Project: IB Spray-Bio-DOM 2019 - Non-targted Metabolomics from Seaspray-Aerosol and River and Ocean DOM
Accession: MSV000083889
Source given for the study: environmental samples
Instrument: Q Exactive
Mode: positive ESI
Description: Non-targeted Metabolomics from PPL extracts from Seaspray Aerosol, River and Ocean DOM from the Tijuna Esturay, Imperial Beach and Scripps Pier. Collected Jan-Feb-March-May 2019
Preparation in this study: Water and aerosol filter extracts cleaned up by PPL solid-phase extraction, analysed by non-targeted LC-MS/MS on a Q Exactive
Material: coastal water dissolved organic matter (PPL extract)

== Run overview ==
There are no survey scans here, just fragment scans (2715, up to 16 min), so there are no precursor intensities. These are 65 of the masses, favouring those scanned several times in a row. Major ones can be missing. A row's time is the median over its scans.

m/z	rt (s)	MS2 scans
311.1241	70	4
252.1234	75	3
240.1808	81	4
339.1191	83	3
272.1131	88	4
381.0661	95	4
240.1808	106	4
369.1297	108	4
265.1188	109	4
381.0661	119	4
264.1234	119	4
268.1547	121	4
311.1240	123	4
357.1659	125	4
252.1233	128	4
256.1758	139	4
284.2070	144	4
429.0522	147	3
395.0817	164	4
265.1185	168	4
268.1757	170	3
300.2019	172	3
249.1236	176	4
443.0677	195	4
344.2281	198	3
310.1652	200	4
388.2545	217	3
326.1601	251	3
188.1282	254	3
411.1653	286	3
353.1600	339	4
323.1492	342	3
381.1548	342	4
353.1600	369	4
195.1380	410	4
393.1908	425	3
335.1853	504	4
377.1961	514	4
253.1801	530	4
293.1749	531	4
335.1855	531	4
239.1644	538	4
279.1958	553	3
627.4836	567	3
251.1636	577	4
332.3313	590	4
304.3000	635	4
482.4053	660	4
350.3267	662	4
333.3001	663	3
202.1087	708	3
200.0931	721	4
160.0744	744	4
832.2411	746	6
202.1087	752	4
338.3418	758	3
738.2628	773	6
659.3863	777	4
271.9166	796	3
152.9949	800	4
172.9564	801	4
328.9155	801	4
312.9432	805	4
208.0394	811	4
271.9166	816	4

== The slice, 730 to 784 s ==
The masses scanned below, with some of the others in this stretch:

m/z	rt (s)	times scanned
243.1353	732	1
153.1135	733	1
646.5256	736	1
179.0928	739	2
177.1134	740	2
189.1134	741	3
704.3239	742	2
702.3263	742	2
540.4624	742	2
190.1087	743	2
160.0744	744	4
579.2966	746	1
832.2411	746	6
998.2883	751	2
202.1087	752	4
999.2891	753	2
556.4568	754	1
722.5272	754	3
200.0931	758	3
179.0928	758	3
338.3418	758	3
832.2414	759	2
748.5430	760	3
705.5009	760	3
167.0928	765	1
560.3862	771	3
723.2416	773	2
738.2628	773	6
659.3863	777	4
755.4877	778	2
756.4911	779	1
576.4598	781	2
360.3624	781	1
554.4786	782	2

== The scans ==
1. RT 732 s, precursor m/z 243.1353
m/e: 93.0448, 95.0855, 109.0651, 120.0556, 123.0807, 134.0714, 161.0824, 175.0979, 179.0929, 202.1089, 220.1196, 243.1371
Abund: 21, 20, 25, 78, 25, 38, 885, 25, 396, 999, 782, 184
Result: Ion formula C12H15N6+; adduct and structure open. This ion alone may not settle the call.
Assigned peaks: 243.1371 = precursor; 202.1089 = C10H12N5+ (C2H3N lost); 161.0824 = C8H9N4+ (C4H6N2 lost); 120.0556 = C6H6N3+ (C6H9N3 lost)

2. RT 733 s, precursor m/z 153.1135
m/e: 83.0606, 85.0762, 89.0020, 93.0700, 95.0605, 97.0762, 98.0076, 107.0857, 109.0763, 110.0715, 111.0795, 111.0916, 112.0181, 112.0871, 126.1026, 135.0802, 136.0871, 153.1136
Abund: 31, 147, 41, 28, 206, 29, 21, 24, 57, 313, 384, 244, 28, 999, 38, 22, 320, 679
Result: Ion formula C7H13N4+; adduct and structure open.
Assigned peaks: 153.1136 = precursor; 136.0871 = C7H10N3+ (NH3 lost); 112.0871 = C5H10N3+ (C2H3N lost); 111.0916 = C6H11N2+ (CH2N2 lost); 110.0715 = C5H8N3+ (C2H5N lost); 109.0763 = C6H9N2+ (CH4N2 lost); 95.0605 = C5H7N2+ (C2H6N2 lost); 85.0762 = C4H9N2+ (C3H4N2 lost)

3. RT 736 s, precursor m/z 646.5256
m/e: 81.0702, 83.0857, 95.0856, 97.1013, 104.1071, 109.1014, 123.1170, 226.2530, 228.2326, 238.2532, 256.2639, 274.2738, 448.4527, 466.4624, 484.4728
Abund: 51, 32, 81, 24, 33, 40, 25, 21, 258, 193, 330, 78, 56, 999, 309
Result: Likely the lipid HexCer 30:0;O2 (C36H71NO8, [M+H]+).
Assigned peaks: 484.4728 = C30H62NO3+ (C6H10O5 lost); 466.4624 = C30H60NO2+ (C6H12O6 lost); 448.4527 = C30H58NO+ (C6H14O7 lost); 274.2738 = C16H36NO2+; 256.2639 = C16H34NO+; 238.2532 = C16H32N+; 228.2326 = C14H30NO+; 109.1014 = C8H13+; 95.0856 = C7H11+; 81.0702 = C6H9+

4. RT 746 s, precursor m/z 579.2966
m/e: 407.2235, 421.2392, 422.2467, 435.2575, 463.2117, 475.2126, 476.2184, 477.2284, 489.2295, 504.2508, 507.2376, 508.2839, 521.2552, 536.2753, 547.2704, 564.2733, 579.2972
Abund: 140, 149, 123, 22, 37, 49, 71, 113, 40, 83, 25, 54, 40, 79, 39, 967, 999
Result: C35H39N4O4+; most likely C35H38N4O4 as [M+H]+. No structure assigned.
Assigned peaks: 579.2972 = precursor; 564.2733 = C34H36N4O4+•; 547.2704 = C34H35N4O3+ (CH4O lost); 521.2552 = C32H33N4O3+ (C3H6O lost); 489.2295 = C31H29N4O2+ (C4H10O2 lost); 477.2284 = C30H29N4O2+ (C5H10O2 lost); 475.2126 = C30H27N4O2+ (C5H12O2 lost); 421.2392 = C28H29N4+ (C7H10O4 lost); 407.2235 = C27H27N4+ (C8H12O4 lost)
Possible structures for C35H38N4O4 [M+H]+ (probability): CCC1=C(C)C2=NC1=CC1=C(C)C3=C(O)CC(=C4NC(=C(C)C5=NC(=C2)C(C(C)=O)=C5C)C(C)C4CCC(=O)OC)C3=N1 0.13; CCC(O)=C1C2=NC(=C1C)C=C1NC(=C3CC(=O)C4=C(C)C(=CC5=NC(=C2)C(C)=C5CC)N=C34)C(CCC(=O)OC)C1C 0.06; something else 0.81

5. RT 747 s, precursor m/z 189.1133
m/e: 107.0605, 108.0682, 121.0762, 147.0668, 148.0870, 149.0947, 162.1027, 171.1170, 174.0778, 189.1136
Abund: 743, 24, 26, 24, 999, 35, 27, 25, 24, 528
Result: Ion formula C10H13N4+; adduct and structure open.
Assigned peaks: 189.1136 = precursor; 148.0870 = C8H10N3+ (C2H3N lost); 107.0605 = C6H7N2+ (C4H6N2 lost)

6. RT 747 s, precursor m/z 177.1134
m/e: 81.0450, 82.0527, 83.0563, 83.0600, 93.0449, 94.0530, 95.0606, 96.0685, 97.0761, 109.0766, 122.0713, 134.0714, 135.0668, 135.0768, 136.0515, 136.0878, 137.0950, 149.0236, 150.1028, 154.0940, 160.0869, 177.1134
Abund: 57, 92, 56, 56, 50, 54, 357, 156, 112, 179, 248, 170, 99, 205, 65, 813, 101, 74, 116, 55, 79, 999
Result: Ion formula C9H13N4+; adduct and structure open.
Assigned peaks: 177.1134 = precursor; 160.0869 = C9H10N3+ (NH3 lost); 150.1028 = C8H12N3+ (HCN lost); 137.0950 = C7H11N3+•; 136.0878 = C7H10N3+ (C2H3N lost); 135.0668 = C6H7N4+ (C3H6 lost); 134.0714 = C7H8N3+ (C2H5N lost); 122.0713 = C6H8N3+ (C3H5N lost); 109.0766 = C6H9N2+ (C3H4N2 lost); 97.0761 = C5H9N2+ (C4H4N2 lost); 95.0606 = C5H7N2+ (C4H6N2 lost); 93.0449 = C5H5N2+ (C4H8N2 lost); 83.0600 = C4H7N2+ (C5H6N2 lost); 81.0450 = C4H5N2+ (C5H8N2 lost)

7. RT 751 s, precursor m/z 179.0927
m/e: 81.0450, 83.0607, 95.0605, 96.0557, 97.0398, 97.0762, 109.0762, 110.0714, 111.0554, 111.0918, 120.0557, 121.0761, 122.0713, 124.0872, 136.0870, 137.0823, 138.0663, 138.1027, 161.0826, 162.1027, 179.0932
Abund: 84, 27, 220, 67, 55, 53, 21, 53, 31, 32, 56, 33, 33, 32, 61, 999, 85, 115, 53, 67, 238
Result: Ion formula C8H11N4O+; adduct and structure open.
Assigned peaks: 179.0932 = precursor; 161.0826 = C8H9N4+ (H2O lost); 138.0663 = C6H8N3O+ (C2H3N lost); 137.0823 = C6H9N4+ (C2H2O lost); 136.0870 = C7H10N3+ (HNCO lost); 120.0557 = C6H6N3+ (C2H5NO lost); 110.0714 = C5H8N3+ (C3H3NO lost); 97.0762 = C5H9N2+ (C3H2N2O lost); 97.0398 = C4H5N2O+ (C4H6N2 lost); 96.0557 = C4H6N3+ (C4H5NO lost); 95.0605 = C5H7N2+ (C3H4N2O lost); 81.0450 = C4H5N2+ (C4H6N2O lost)

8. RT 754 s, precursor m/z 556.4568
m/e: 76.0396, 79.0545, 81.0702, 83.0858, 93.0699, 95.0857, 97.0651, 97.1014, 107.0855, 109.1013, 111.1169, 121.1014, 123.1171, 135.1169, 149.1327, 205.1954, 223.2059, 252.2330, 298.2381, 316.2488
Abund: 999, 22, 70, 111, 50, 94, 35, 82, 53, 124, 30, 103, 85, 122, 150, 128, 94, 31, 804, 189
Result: C32H62NO6+; most likely C32H61NO6 as [M+H]+. No structure assigned.
Assigned peaks: 316.2488 = C17H34NO4+; 298.2381 = C17H32NO3+; 223.2059 = C15H27O+; 205.1954 = C15H25+; 149.1327 = C11H17+; 135.1169 = C10H15+; 123.1171 = C9H15+; 109.1013 = C8H13+; 107.0855 = C8H11+; 97.1014 = C7H13+; 95.0857 = C7H11+; 93.0699 = C7H9+; 83.0858 = C6H11+; 81.0702 = C6H9+; 76.0396 = C2H6NO2+
Possible structures for C32H61NO6 [M+H]+ (probability): CC(C)CCCCCCCCCC(O)CC(=O)OC(CCCCCCCCCC(C)C)CC(=O)NCC(=O)O (in silico) 0.14; something else 0.86

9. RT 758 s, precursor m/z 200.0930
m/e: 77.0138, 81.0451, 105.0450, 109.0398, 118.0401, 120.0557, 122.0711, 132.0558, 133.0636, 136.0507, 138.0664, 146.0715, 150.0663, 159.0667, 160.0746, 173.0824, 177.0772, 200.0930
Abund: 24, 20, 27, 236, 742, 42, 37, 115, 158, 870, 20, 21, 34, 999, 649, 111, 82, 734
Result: Ion formula C10H10N5+; adduct and structure open.
Assigned peaks: 200.0930 = precursor; 173.0824 = C9H9N4+ (HCN lost); 160.0746 = C8H8N4+•; 159.0667 = C8H7N4+ (C2H3N lost); 133.0636 = C7H7N3+•; 132.0558 = C7H6N3+ (C3H4N2 lost); 120.0557 = C6H6N3+ (C4H4N2 lost); 118.0401 = C6H4N3+ (C4H6N2 lost)

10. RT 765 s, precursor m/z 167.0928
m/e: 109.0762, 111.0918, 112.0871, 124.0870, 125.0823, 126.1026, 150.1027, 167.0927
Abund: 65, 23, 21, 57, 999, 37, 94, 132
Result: Ion formula C7H11N4O+; adduct and structure open.
Assigned peaks: 167.0927 = precursor; 125.0823 = C5H9N4+ (C2H2O lost); 124.0870 = C6H10N3+ (HNCO lost); 109.0762 = C6H9N2+ (CH2N2O lost)

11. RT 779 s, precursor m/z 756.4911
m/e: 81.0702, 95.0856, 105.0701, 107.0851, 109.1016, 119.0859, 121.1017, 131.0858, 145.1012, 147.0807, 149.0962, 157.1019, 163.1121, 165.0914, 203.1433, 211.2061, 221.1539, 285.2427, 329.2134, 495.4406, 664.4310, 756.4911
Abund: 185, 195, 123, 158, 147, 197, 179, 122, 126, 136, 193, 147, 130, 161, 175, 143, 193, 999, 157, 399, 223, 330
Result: [M+NH4]+ of SQDG 14:0_14:0, C37H70O12S (rule-based lipid annotation).
Assigned peaks: 756.4911 = precursor; 495.4406 = C31H59O4+; 329.2134 = C24H27N+•; 285.2427 = C17H33O3+; 221.1539 = C14H21O2+; 211.2061 = C14H27O+; 203.1433 = C14H19O+; 165.0914 = C10H13O2+; 163.1121 = C11H15O+; 157.1019 = C12H13+; 149.0962 = C10H13O+; 147.0807 = C10H11O+; 145.1012 = C11H13+; 131.0858 = C10H11+; 119.0859 = C9H11+; 109.1016 = C8H13+; 107.0851 = C8H11+; 105.0701 = C8H9+; 95.0856 = C7H11+; 81.0702 = C6H9+

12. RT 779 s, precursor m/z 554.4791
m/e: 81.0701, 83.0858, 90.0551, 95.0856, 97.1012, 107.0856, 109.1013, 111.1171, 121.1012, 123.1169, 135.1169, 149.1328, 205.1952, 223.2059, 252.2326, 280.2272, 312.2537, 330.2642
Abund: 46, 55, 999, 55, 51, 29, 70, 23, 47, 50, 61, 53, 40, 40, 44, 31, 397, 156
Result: C33H64NO5+; most likely C33H63NO5 as [M+H]+. No structure assigned.
Assigned peaks: 330.2642 = C18H36NO4+; 312.2537 = C18H34NO3+; 252.2326 = C16H30NO+; 149.1328 = C11H17+; 135.1169 = C10H15+; 123.1169 = C9H15+; 109.1013 = C8H13+; 97.1012 = C7H13+; 95.0856 = C7H11+; 90.0551 = C3H8NO2+; 83.0858 = C6H11+; 81.0701 = C6H9+
Possible structures for C33H63NO5 [M+H]+ (probability): COC(=O)CNC(=O)CC(CCCCCCCCCC(C)C)OC(=O)CCCCCCCCCCCC(C)C (in silico) 0.21; something else 0.79

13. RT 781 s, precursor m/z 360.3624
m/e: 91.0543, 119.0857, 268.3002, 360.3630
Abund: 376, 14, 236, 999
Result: Cetalkonium, CCCCCCCCCCCCCCCC[N+](C)(C)Cc1ccccc1 or a close isomer (C25H46N, [M]+). Likely class: Benzene and substituted derivatives.
Assigned peaks: 360.3630 = precursor; 268.3002 = C18H38N+ (C7H8 lost); 91.0543 = C7H7+

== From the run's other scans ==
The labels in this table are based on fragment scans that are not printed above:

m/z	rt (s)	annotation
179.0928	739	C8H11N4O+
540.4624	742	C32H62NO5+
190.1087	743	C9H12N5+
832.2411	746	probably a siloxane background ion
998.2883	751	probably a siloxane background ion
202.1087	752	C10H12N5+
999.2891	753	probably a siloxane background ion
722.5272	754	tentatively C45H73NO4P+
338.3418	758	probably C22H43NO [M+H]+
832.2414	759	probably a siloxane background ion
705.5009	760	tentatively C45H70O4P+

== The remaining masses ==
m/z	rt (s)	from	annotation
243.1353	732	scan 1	probably C12H15N6+
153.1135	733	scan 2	C7H13N4+
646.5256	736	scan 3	likely HexCer 30:0;O2, C36H71NO8 [M+H]+
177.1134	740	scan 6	C9H13N4+
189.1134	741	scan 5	C10H13N4+
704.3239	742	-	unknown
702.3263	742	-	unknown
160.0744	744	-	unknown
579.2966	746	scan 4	probably C35H38N4O4 [M+H]+
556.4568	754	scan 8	probably C32H61NO6 [M+H]+
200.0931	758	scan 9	C10H10N5+
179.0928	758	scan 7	C8H11N4O+
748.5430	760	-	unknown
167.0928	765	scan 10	C7H11N4O+
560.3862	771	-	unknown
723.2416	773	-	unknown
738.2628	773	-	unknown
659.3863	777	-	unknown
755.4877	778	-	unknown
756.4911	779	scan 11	SQDG 14:0_14:0, C37H70O12S [M+NH4]+
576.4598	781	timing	probably [M+Na]+ of the molecule that gives 554.4786 (C33H63NO5)
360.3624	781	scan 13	Cetalkonium or an isomer, C25H46N [M]+, usually a lab contaminant
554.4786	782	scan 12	probably C33H63NO5 [M+H]+

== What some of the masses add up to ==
- At 782 s, 2 masses probably come from one molecule, C33H63NO5: 554.4786 [M+H]+ and 576.4598 [M+Na]+.